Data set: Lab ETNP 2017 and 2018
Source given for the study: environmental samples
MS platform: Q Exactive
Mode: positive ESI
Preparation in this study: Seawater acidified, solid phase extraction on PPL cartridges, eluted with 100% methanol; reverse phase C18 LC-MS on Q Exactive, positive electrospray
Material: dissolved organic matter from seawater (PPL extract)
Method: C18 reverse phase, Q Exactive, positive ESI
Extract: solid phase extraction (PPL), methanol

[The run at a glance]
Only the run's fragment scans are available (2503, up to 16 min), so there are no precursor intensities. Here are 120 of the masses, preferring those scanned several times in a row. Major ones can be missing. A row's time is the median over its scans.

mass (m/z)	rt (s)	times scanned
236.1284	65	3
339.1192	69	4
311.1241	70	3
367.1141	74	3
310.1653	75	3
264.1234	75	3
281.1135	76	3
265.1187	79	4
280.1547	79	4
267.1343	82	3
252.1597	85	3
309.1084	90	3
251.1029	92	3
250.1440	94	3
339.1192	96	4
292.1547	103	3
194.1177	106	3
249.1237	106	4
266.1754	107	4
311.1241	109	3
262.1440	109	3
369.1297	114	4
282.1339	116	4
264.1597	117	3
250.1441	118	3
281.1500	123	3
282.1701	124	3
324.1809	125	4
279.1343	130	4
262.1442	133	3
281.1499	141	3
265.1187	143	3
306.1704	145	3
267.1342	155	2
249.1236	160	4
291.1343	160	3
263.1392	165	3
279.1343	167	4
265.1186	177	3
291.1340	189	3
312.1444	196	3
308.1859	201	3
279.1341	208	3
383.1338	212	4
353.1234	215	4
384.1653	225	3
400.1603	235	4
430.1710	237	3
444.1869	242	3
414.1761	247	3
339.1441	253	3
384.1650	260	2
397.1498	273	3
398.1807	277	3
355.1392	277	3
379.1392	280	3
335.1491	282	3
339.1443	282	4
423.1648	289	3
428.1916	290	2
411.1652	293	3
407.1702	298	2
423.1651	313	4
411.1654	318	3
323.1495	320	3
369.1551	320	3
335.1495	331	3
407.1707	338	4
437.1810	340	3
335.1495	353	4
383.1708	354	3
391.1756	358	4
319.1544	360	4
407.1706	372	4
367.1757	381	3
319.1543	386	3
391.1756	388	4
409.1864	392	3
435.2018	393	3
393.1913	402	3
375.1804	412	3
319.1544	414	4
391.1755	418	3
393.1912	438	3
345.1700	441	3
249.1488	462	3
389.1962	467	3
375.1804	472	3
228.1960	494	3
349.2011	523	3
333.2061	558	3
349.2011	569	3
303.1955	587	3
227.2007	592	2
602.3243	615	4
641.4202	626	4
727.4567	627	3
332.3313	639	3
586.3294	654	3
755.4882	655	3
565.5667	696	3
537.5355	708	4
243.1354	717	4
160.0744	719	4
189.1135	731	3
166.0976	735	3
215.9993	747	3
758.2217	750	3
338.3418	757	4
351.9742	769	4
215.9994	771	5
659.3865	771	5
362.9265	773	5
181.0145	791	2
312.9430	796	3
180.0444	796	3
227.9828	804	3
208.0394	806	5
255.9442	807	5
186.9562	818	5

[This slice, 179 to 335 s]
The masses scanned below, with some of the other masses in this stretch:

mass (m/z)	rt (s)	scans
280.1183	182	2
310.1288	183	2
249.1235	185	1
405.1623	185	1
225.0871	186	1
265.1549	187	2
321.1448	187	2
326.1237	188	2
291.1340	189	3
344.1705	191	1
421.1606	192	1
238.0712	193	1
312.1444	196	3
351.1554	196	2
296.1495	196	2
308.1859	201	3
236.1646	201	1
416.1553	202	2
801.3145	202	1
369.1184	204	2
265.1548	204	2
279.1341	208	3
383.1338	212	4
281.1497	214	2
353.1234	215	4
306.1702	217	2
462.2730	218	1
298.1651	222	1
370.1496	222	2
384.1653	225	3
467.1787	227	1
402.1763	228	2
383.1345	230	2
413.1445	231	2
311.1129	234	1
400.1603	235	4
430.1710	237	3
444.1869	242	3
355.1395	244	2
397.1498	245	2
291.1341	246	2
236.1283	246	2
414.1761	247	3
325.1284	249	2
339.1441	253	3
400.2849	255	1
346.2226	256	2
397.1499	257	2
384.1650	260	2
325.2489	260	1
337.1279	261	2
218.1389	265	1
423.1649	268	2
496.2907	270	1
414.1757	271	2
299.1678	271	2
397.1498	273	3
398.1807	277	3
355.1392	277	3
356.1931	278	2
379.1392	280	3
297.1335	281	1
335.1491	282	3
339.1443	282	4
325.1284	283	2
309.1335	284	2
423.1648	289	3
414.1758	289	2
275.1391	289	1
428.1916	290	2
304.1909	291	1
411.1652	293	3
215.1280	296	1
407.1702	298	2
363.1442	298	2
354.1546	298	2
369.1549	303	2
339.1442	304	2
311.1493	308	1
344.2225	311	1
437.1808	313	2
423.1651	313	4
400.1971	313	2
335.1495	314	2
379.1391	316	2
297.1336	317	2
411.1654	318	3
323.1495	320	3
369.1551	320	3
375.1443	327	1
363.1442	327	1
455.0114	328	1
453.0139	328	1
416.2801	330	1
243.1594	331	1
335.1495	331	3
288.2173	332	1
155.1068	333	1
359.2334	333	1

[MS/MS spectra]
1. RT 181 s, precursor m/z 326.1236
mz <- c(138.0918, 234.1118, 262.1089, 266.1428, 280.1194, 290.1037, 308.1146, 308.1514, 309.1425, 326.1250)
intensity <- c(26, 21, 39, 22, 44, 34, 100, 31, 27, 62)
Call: Ion C15H20NO7+, likely [M+H]+ of C15H19NO7; structure open.

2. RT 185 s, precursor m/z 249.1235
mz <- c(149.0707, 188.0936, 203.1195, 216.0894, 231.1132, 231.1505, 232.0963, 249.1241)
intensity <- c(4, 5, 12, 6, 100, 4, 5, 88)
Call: Ion C13H17N2O3+, likely [M+H]+ of C13H16N2O3; structure open.
Chance of each structure for C13H16N2O3 [M+H]+: CC1=C(N2CC2)C(=O)C(CCO)=C(N2CC2)C1=O (7%); Cc1c(CO)c2c(n1C)C(=O)C=C(N(C)C)C2=O (7%); something else (86%)
Annotated peaks: m/z 149.0707 C8H9N2O+; m/z 231.1132 C13H15N2O2+; m/z 232.0963 C13H14NO3+; m/z 249.1241 C13H17N2O3+ precursor

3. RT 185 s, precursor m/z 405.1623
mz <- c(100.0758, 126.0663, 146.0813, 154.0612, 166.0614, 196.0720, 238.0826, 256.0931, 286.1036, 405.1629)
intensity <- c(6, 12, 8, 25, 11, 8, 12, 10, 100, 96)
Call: Small ions: 154.0612 C6H8N3O2+, 146.0813 C6H12NO3+, 126.0663 C5H8N3O+, 100.0758 C5H10NO+. Ranked ion formulas (unconfirmed): C15H25N4O9+, score 0.35.

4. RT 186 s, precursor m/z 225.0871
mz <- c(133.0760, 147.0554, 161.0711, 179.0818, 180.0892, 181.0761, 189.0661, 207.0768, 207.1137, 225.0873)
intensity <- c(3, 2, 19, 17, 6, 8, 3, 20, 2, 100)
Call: Ion C10H13N2O4+, likely [M+H]+ of C10H12N2O4; structure open.
Chance of each structure for C10H12N2O4 [M+H]+: 3-[5-(2-carboxyethyl)pyrazin-2-yl]propanoic acid, O=C(O)CCc1cnc(CCC(=O)O)cn1 (23%); something else (77%)
Annotated peaks: m/z 133.0760 C8H9N2+; m/z 147.0554 C8H7N2O+; m/z 161.0711 C9H9N2O+; m/z 179.0818 C9H11N2O2+; m/z 180.0892 C9H12N2O2+•; m/z 189.0661 C10H9N2O2+; m/z 207.0768 C10H11N2O3+; m/z 225.0873 C10H13N2O4+ precursor

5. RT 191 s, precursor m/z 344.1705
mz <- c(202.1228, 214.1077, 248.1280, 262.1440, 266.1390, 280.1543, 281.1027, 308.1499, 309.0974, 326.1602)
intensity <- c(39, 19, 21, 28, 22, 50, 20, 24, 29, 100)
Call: The ion is C16H26NO7+.
Annotated peaks: m/z 202.1228 C13H16NO+; m/z 214.1077 C10H16NO4+; m/z 248.1280 C14H18NO3+; m/z 262.1440 C15H20NO3+; m/z 266.1390 C14H20NO4+; m/z 280.1543 C15H22NO4+; m/z 281.1027 C14H17O6+; m/z 308.1499 C16H22NO5+; m/z 326.1602 C16H24NO6+

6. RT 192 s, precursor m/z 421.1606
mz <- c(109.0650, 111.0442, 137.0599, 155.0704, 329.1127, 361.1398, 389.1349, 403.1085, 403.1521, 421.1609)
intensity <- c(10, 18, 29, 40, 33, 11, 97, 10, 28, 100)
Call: Level 4: C20H24N2O8 | [M+H]+.
Annotated peaks: m/z 109.0650 C7H9O+; m/z 111.0442 C6H7O2+; m/z 137.0599 C8H9O2+; m/z 155.0704 C8H11O3+; m/z 329.1127 C17H17N2O5+; m/z 361.1398 C18H21N2O6+; m/z 389.1349 C19H21N2O7+; m/z 421.1609 C20H25N2O8+ precursor

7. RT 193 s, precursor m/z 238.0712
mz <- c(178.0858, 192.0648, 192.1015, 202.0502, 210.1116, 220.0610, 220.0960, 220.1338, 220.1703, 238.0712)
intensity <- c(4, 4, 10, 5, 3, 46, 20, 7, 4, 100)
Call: Ion formula probably C11H12NO5+.
Annotated peaks: m/z 192.0648 C10H10NO3+; m/z 202.0502 C11H8NO3+; m/z 220.0610 C11H10NO4+; m/z 238.0712 C11H12NO5+ precursor

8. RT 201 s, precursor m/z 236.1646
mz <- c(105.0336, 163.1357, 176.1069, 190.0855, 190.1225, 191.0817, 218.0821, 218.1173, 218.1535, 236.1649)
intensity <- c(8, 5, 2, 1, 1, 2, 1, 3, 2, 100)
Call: The ion is C14H22NO2+.
Annotated peaks: m/z 105.0336 C7H5O+; m/z 163.1357 C11H17N+•; m/z 176.1069 C11H14NO+; m/z 190.1225 C12H16NO+; m/z 218.1535 C14H20NO+; m/z 236.1649 C14H22NO2+ precursor

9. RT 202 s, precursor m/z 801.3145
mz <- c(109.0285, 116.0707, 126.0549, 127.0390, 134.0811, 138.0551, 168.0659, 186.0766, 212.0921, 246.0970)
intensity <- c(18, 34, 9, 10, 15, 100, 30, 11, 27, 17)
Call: Ion formula probably C32H53N2O21+.
Annotated peaks: m/z 109.0285 C6H5O2+; m/z 116.0707 C5H10NO2+; m/z 126.0549 C6H8NO2+; m/z 127.0390 C6H7O3+; m/z 134.0811 C5H12NO3+; m/z 138.0551 C7H8NO2+; m/z 168.0659 C8H10NO3+; m/z 186.0766 C8H12NO4+; m/z 212.0921 C10H14NO4+; m/z 246.0970 C10H16NO6+

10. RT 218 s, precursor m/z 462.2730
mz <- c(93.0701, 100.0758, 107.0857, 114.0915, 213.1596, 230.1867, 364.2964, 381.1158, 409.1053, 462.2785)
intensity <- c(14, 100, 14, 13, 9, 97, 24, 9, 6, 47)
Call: Losses from the precursor: H3PO4 to 364.2964. Small ions: 114.0915 C6H12NO+, 107.0857 C8H11+, 100.0758 C5H10NO+, 93.0701 C7H9+.

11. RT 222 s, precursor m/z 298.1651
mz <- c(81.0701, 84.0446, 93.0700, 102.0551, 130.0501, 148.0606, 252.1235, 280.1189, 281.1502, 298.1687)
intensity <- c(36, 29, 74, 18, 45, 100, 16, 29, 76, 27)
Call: Ion C15H24NO5+, likely [M+H]+ of C15H23NO5; structure open.
Annotated peaks: m/z 81.0701 C6H9+; m/z 84.0446 C4H6NO+; m/z 93.0700 C7H9+; m/z 102.0551 C4H8NO2+; m/z 130.0501 C5H8NO3+; m/z 148.0606 C5H10NO4+; m/z 252.1235 C13H18NO4+; m/z 298.1687 C15H24NO5+ precursor

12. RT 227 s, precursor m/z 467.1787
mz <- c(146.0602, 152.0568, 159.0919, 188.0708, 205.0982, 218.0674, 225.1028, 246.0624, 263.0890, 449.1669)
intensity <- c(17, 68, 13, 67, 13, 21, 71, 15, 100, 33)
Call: Ion C21H23N8O5+, likely [M+H]+ of C21H22N8O5; structure open.
Annotated peaks: m/z 146.0602 C9H8NO+; m/z 152.0568 C5H6N5O+; m/z 159.0919 C10H11N2+; m/z 188.0708 C11H10NO2+; m/z 205.0982 C11H13N2O2+; m/z 218.0674 C9H8N5O2+; m/z 225.1028 C14H13N2O+; m/z 246.0624 C10H8N5O3+; m/z 263.0890 C10H11N6O3+

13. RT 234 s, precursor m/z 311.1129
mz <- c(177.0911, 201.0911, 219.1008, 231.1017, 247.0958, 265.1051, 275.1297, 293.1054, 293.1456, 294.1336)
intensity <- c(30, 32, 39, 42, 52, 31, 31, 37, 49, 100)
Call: Probably not a sample metabolite as such: calcium adduct ion, CaC9H23N2O7+.

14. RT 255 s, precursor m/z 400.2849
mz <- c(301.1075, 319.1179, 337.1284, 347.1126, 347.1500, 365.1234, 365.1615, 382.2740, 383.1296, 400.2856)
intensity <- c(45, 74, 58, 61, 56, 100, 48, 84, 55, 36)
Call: The ion is C25H38NO3+. A better scan would help confirm this. Some main peaks are unassigned, so the spectrum may be mixed.

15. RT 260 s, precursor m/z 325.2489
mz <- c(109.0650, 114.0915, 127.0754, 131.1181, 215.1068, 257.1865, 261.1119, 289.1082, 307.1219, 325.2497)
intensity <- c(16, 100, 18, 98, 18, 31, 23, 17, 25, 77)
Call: Ion formula probably C18H33N2O3+.
Annotated peaks: m/z 109.0650 C7H9O+; m/z 114.0915 C6H12NO+; m/z 127.0754 C7H11O2+; m/z 131.1181 C6H15N2O+; m/z 257.1865 C13H25N2O3+; m/z 325.2497 C18H33N2O3+ precursor

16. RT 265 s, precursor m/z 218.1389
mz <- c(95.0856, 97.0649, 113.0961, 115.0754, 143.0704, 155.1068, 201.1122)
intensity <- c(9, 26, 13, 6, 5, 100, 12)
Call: The ion is C10H20NO4+.
Annotated peaks: m/z 95.0856 C7H11+; m/z 97.0649 C6H9O+; m/z 113.0961 C7H13O+; m/z 115.0754 C6H11O2+; m/z 143.0704 C7H11O3+; m/z 155.1068 C9H15O2+; m/z 201.1122 C10H17O4+

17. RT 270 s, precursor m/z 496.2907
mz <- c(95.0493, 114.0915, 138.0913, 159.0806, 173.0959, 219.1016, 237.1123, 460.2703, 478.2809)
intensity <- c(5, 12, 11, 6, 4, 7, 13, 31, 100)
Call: The ion is C26H42NO8+.
Annotated peaks: m/z 95.0493 C6H7O+; m/z 114.0915 C6H12NO+; m/z 138.0913 C8H12NO+; m/z 159.0806 C11H11O+; m/z 173.0959 C12H13O+; m/z 219.1016 C13H15O3+; m/z 237.1123 C13H17O4+; m/z 460.2703 C26H38NO6+; m/z 478.2809 C26H40NO7+

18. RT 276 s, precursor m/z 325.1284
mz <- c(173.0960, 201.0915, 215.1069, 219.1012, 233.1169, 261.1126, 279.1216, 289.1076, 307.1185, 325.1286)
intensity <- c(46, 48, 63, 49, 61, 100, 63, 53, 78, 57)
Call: Ion C16H21O7+, likely [M+H]+ of C16H20O7; structure open.
Annotated peaks: m/z 173.0960 C12H13O+; m/z 201.0915 C13H13O2+; m/z 215.1069 C14H15O2+; m/z 219.1012 C13H15O3+; m/z 233.1169 C14H17O3+; m/z 261.1126 C15H17O4+; m/z 289.1076 C16H17O5+; m/z 307.1185 C16H19O6+; m/z 325.1286 C16H21O7+ precursor

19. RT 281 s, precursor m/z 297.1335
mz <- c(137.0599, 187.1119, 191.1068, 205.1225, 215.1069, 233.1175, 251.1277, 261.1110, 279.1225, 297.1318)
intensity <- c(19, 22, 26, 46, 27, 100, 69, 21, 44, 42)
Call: Ion C15H21O6+, likely [M+H]+ of C15H20O6; structure open.
Annotated peaks: m/z 137.0599 C8H9O2+; m/z 187.1119 C13H15O+; m/z 191.1068 C12H15O2+; m/z 205.1225 C13H17O2+; m/z 215.1069 C14H15O2+; m/z 233.1175 C14H17O3+; m/z 251.1277 C14H19O4+; m/z 279.1225 C15H19O5+; m/z 297.1318 C15H21O6+ precursor

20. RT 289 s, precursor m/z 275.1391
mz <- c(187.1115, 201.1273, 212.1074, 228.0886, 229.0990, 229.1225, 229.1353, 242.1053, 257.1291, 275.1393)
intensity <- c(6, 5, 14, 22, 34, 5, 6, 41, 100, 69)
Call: Ion C15H19N2O3+, likely [M+H]+ of C15H18N2O3; structure open.
Annotated peaks: m/z 187.1115 C13H15O+; m/z 201.1273 C14H17O+; m/z 212.1074 C14H14NO+; m/z 228.0886 C13H12N2O2+•; m/z 242.1053 C14H14N2O2+•; m/z 257.1291 C15H17N2O2+; m/z 275.1393 C15H19N2O3+ precursor

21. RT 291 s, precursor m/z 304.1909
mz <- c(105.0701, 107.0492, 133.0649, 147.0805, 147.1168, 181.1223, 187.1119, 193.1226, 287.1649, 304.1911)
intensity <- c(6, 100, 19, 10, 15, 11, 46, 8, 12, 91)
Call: The ion is C18H26NO3+.
Annotated peaks: m/z 105.0701 C8H9+; m/z 107.0492 C7H7O+; m/z 133.0649 C9H9O+; m/z 147.0805 C10H11O+; m/z 147.1168 C11H15+; m/z 181.1223 C11H17O2+; m/z 187.1119 C13H15O+; m/z 193.1226 C12H17O2+; m/z 287.1649 C18H23O3+; m/z 304.1911 C18H26NO3+ precursor

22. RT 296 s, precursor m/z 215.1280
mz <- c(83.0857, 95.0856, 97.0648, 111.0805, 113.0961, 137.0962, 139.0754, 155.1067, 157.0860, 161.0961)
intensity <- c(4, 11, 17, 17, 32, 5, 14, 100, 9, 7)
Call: Tentatively 8,10-dioxoundecanoic acid, CC(=O)CC(=O)CCCCCCC(=O)O (C11H18O4, [M+H]+). Likely class: Keto acids and derivatives.
Chance of each structure for C11H18O4 [M+H]+: 8,10-dioxoundecanoic acid, CC(=O)CC(=O)CCCCCCC(=O)O (60%); 6,8-dioxononyl acetate, CC(=O)CC(=O)CCCCCOC(C)=O (3%); something else (37%)
Annotated peaks: m/z 83.0857 C6H11+; m/z 95.0856 C7H11+; m/z 97.0648 C6H9O+; m/z 111.0805 C7H11O+; m/z 113.0961 C7H13O+; m/z 137.0962 C9H13O+; m/z 139.0754 C8H11O2+; m/z 155.1067 C9H15O2+; m/z 157.0860 C8H13O3+; m/z 161.0961 C11H13O+

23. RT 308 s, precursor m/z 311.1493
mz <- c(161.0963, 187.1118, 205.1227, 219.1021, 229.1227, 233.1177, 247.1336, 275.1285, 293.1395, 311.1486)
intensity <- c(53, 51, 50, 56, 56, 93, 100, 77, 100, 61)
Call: Ion C16H23O6+, likely [M+H]+ of C16H22O6; structure open.
Annotated peaks: m/z 161.0963 C11H13O+; m/z 187.1118 C13H15O+; m/z 205.1227 C13H17O2+; m/z 219.1021 C13H15O3+; m/z 229.1227 C15H17O2+; m/z 233.1177 C14H17O3+; m/z 247.1336 C15H19O3+; m/z 275.1285 C16H19O4+; m/z 293.1395 C16H21O5+; m/z 311.1486 C16H23O6+ precursor

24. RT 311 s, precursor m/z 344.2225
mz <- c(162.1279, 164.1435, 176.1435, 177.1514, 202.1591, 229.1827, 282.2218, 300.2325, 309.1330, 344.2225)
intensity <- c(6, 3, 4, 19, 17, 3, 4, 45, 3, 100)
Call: Ion C21H30NO3+, likely [M+H]+ of C21H29NO3; structure open.
Annotated peaks: m/z 162.1279 C11H16N+; m/z 164.1435 C11H18N+; m/z 176.1435 C12H18N+; m/z 177.1514 C12H19N+•; m/z 202.1591 C14H20N+; m/z 282.2218 C20H28N+; m/z 300.2325 C20H30NO+; m/z 344.2225 C21H30NO3+ precursor

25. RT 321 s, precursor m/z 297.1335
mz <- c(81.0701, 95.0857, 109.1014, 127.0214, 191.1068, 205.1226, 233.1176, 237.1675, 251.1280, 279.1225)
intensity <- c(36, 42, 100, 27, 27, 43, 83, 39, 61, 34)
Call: Ion C15H21O6+, likely [M+H]+ of C15H20O6; structure open.
Annotated peaks: m/z 81.0701 C6H9+; m/z 95.0857 C7H11+; m/z 109.1014 C8H13+; m/z 191.1068 C12H15O2+; m/z 205.1226 C13H17O2+; m/z 233.1176 C14H17O3+; m/z 251.1280 C14H19O4+; m/z 279.1225 C15H19O5+

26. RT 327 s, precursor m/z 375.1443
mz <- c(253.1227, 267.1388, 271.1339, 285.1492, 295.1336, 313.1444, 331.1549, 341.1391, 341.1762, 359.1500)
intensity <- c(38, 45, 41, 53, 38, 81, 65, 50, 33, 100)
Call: Ion formula probably C20H23O7+.
Annotated peaks: m/z 253.1227 C17H17O2+; m/z 267.1388 C18H19O2+; m/z 271.1339 C17H19O3+; m/z 285.1492 C18H21O3+; m/z 295.1336 C19H19O3+; m/z 313.1444 C19H21O4+; m/z 331.1549 C19H23O5+

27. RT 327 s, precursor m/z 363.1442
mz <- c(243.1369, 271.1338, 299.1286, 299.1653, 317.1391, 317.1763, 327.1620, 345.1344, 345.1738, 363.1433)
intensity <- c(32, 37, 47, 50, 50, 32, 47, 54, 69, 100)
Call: Ion C19H23O7+, likely [M+H]+ of C19H22O7; structure open.
Chance of each structure for C19H22O7 [M+H]+: Nagilactone C, CC(C)c1oc(=O)cc2c1C(O)C1OC(=O)C3(C)C(O)C4OC4C2(C)C13 (21%); something else (79%)
Annotated peaks: m/z 271.1338 C17H19O3+; m/z 299.1286 C18H19O4+; m/z 317.1391 C18H21O5+; m/z 345.1344 C19H21O6+; m/z 363.1433 C19H23O7+ precursor

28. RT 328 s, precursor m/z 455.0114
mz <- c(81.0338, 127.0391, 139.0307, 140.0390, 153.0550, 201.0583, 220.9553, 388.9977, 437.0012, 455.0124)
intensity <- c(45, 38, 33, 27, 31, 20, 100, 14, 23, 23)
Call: Losses from the precursor: H2O to 437.0012. Small ions: 153.0550 C8H9O3+, 127.0391 C6H7O3+, 81.0338 C5H5O+.

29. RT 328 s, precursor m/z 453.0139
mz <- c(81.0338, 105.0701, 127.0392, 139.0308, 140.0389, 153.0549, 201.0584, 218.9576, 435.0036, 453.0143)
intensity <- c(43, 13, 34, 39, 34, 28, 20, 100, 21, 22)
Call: Losses from the precursor: H2O to 435.0036. Small ions: 153.0549 C8H9O3+, 127.0392 C6H7O3+, 105.0701 C8H9+, 81.0338 C5H5O+.

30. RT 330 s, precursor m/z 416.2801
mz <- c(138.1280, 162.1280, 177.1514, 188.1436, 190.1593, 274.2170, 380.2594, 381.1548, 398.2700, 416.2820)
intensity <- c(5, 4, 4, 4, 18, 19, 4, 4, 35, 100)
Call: Ion C25H38NO4+, likely [M+H]+ of C25H37NO4; structure open.
Chance of each structure for C25H37NO4 [M+H]+: Phomacin C, CC1=CC2C=C(C)C(C)C3C(CC(C)C)NC(=O)C23C(=O)C=CC(O)CC(CO)C1 (9%); Cytochrysin B, CC1=CC2C=C(C)C(C)C3C(CC(C)C)NC(=O)C23OC(=O)C=CC(O)CC(C)C1 (4%); something else (87%)
Annotated peaks: m/z 138.1280 C9H16N+; m/z 162.1280 C11H16N+; m/z 177.1514 C12H19N+•; m/z 188.1436 C13H18N+; m/z 190.1593 C13H20N+; m/z 274.2170 C18H28NO+; m/z 380.2594 C25H34NO2+; m/z 398.2700 C25H36NO3+; m/z 416.2820 C25H38NO4+ precursor

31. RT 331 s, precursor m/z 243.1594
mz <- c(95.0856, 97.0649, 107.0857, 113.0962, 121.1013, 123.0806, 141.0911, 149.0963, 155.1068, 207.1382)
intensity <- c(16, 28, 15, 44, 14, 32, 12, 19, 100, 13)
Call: Ion C13H23O4+, likely [M+H]+ of C13H22O4; structure open.
Annotated peaks: m/z 95.0856 C7H11+; m/z 97.0649 C6H9O+; m/z 107.0857 C8H11+; m/z 113.0962 C7H13O+; m/z 121.1013 C9H13+; m/z 123.0806 C8H11O+; m/z 141.0911 C8H13O2+; m/z 149.0963 C10H13O+; m/z 155.1068 C9H15O2+; m/z 207.1382 C13H19O2+

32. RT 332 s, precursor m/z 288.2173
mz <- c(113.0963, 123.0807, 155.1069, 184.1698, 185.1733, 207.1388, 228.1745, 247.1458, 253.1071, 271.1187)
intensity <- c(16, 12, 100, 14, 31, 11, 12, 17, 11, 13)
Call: Ion formula probably C15H30NO4+. A better scan would help confirm this.
Annotated peaks: m/z 113.0963 C7H13O+; m/z 123.0807 C8H11O+; m/z 155.1069 C9H15O2+; m/z 184.1698 C11H22NO+; m/z 207.1388 C13H19O2+

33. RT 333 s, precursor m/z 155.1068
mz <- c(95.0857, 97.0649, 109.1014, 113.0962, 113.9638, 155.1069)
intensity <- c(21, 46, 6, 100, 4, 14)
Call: The ion is C9H15O2+.
Annotated peaks: m/z 95.0857 C7H11+; m/z 97.0649 C6H9O+; m/z 109.1014 C8H13+; m/z 113.0962 C7H13O+; m/z 155.1069 C9H15O2+ precursor

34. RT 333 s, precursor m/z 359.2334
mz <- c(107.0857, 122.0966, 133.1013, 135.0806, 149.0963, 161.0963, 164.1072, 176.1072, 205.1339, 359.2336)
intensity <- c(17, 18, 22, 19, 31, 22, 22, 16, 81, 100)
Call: The ion is C21H31N2O3+.
Annotated peaks: m/z 107.0857 C8H11+; m/z 122.0966 C8H12N+; m/z 135.0806 C9H11O+; m/z 149.0963 C10H13O+; m/z 161.0963 C11H13O+; m/z 164.1072 C10H14NO+; m/z 176.1072 C11H14NO+; m/z 205.1339 C12H17N2O+; m/z 359.2336 C21H31N2O3+ precursor

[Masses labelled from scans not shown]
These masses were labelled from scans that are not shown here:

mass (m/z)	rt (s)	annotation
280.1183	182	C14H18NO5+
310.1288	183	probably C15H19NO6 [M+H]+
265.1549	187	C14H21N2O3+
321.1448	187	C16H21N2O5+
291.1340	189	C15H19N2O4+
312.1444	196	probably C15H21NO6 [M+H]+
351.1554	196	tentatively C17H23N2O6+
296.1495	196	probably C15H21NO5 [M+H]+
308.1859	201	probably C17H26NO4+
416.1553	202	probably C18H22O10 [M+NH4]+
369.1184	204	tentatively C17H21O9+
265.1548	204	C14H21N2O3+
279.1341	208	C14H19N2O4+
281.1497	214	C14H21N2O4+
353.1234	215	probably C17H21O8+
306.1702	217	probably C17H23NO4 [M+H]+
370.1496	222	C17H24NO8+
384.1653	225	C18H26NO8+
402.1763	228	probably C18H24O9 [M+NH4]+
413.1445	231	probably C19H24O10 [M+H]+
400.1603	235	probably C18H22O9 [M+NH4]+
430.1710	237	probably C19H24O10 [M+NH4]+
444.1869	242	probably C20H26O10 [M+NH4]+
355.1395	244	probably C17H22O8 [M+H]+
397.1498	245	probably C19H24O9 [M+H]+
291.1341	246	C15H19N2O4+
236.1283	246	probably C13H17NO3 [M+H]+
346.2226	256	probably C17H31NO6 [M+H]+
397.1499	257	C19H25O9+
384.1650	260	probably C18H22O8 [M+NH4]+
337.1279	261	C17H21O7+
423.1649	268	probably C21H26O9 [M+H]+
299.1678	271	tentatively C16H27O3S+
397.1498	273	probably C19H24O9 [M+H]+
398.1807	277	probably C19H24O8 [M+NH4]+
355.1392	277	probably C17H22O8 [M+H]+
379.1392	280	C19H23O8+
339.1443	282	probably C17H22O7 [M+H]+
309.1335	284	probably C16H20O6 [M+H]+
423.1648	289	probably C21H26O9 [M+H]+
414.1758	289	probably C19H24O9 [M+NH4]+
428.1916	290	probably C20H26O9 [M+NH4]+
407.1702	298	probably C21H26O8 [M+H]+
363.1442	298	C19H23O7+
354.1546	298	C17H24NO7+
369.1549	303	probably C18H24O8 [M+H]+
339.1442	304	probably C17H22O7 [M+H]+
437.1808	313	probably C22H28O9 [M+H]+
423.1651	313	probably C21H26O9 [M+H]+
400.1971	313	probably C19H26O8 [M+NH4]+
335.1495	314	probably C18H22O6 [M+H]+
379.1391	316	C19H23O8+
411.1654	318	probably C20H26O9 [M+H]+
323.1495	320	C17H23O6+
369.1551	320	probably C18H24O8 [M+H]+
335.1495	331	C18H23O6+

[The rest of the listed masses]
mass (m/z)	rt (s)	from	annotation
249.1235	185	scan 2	probably C13H16N2O3 [M+H]+
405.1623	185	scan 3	unknown
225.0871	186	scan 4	probably C10H12N2O4 [M+H]+
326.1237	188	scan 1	probably C15H19NO7 [M+H]+
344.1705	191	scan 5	C16H26NO7+
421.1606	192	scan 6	probably C20H24N2O8 [M+H]+
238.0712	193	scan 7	tentatively C11H12NO5+
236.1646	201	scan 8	C14H22NO2+
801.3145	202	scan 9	tentatively C32H53N2O21+
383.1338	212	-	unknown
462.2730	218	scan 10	unknown
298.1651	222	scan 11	probably C15H23NO5 [M+H]+
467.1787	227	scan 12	probably C21H22N8O5 [M+H]+
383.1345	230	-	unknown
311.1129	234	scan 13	probably a calcium adduct ion
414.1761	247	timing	probably [M+NH4]+ of the molecule that gives 397.1498 (C19H24O9)
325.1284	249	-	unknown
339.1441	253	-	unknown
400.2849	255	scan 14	probably C25H38NO3+ (the spectrum may be mixed)
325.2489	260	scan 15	tentatively C18H33N2O3+
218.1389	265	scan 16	C10H20NO4+
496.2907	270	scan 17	C26H42NO8+
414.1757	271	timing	probably [M+NH4]+ of the molecule that gives 397.1498 (C19H24O9)
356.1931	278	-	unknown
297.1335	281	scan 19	probably C15H20O6 [M+H]+
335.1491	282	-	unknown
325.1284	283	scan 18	probably C16H20O7 [M+H]+
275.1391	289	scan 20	probably C15H18N2O3 [M+H]+
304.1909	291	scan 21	C18H26NO3+
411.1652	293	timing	probably [M+H]+ of the molecule that gives 428.1916 (C20H26O9)
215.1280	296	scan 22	tentatively 8,10-dioxoundecanoic acid, C11H18O4 [M+H]+
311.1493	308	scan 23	probably C16H22O6 [M+H]+
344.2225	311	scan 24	probably C21H29NO3 [M+H]+
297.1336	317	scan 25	probably C15H20O6 [M+H]+
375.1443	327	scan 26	tentatively C20H23O7+
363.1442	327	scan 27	probably C19H22O7 [M+H]+
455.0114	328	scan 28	unknown
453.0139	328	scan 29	unknown
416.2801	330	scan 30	probably C25H37NO4 [M+H]+
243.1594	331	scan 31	probably C13H22O4 [M+H]+
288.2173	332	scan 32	tentatively C15H30NO4+
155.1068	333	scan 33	C9H15O2+
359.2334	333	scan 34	C21H31N2O3+

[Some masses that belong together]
- At 245 s, 2 masses probably come from one molecule, C19H24O9: 397.1498 [M+H]+ and 414.1761 [M+NH4]+.
- At 273 s, 2 masses probably come from one molecule, C19H24O9: 397.1498 [M+H]+ and 414.1757 [M+NH4]+.
- At 290 s, 2 masses probably come from one molecule, C20H26O9: 428.1916 [M+NH4]+ and 411.1652 [M+H]+.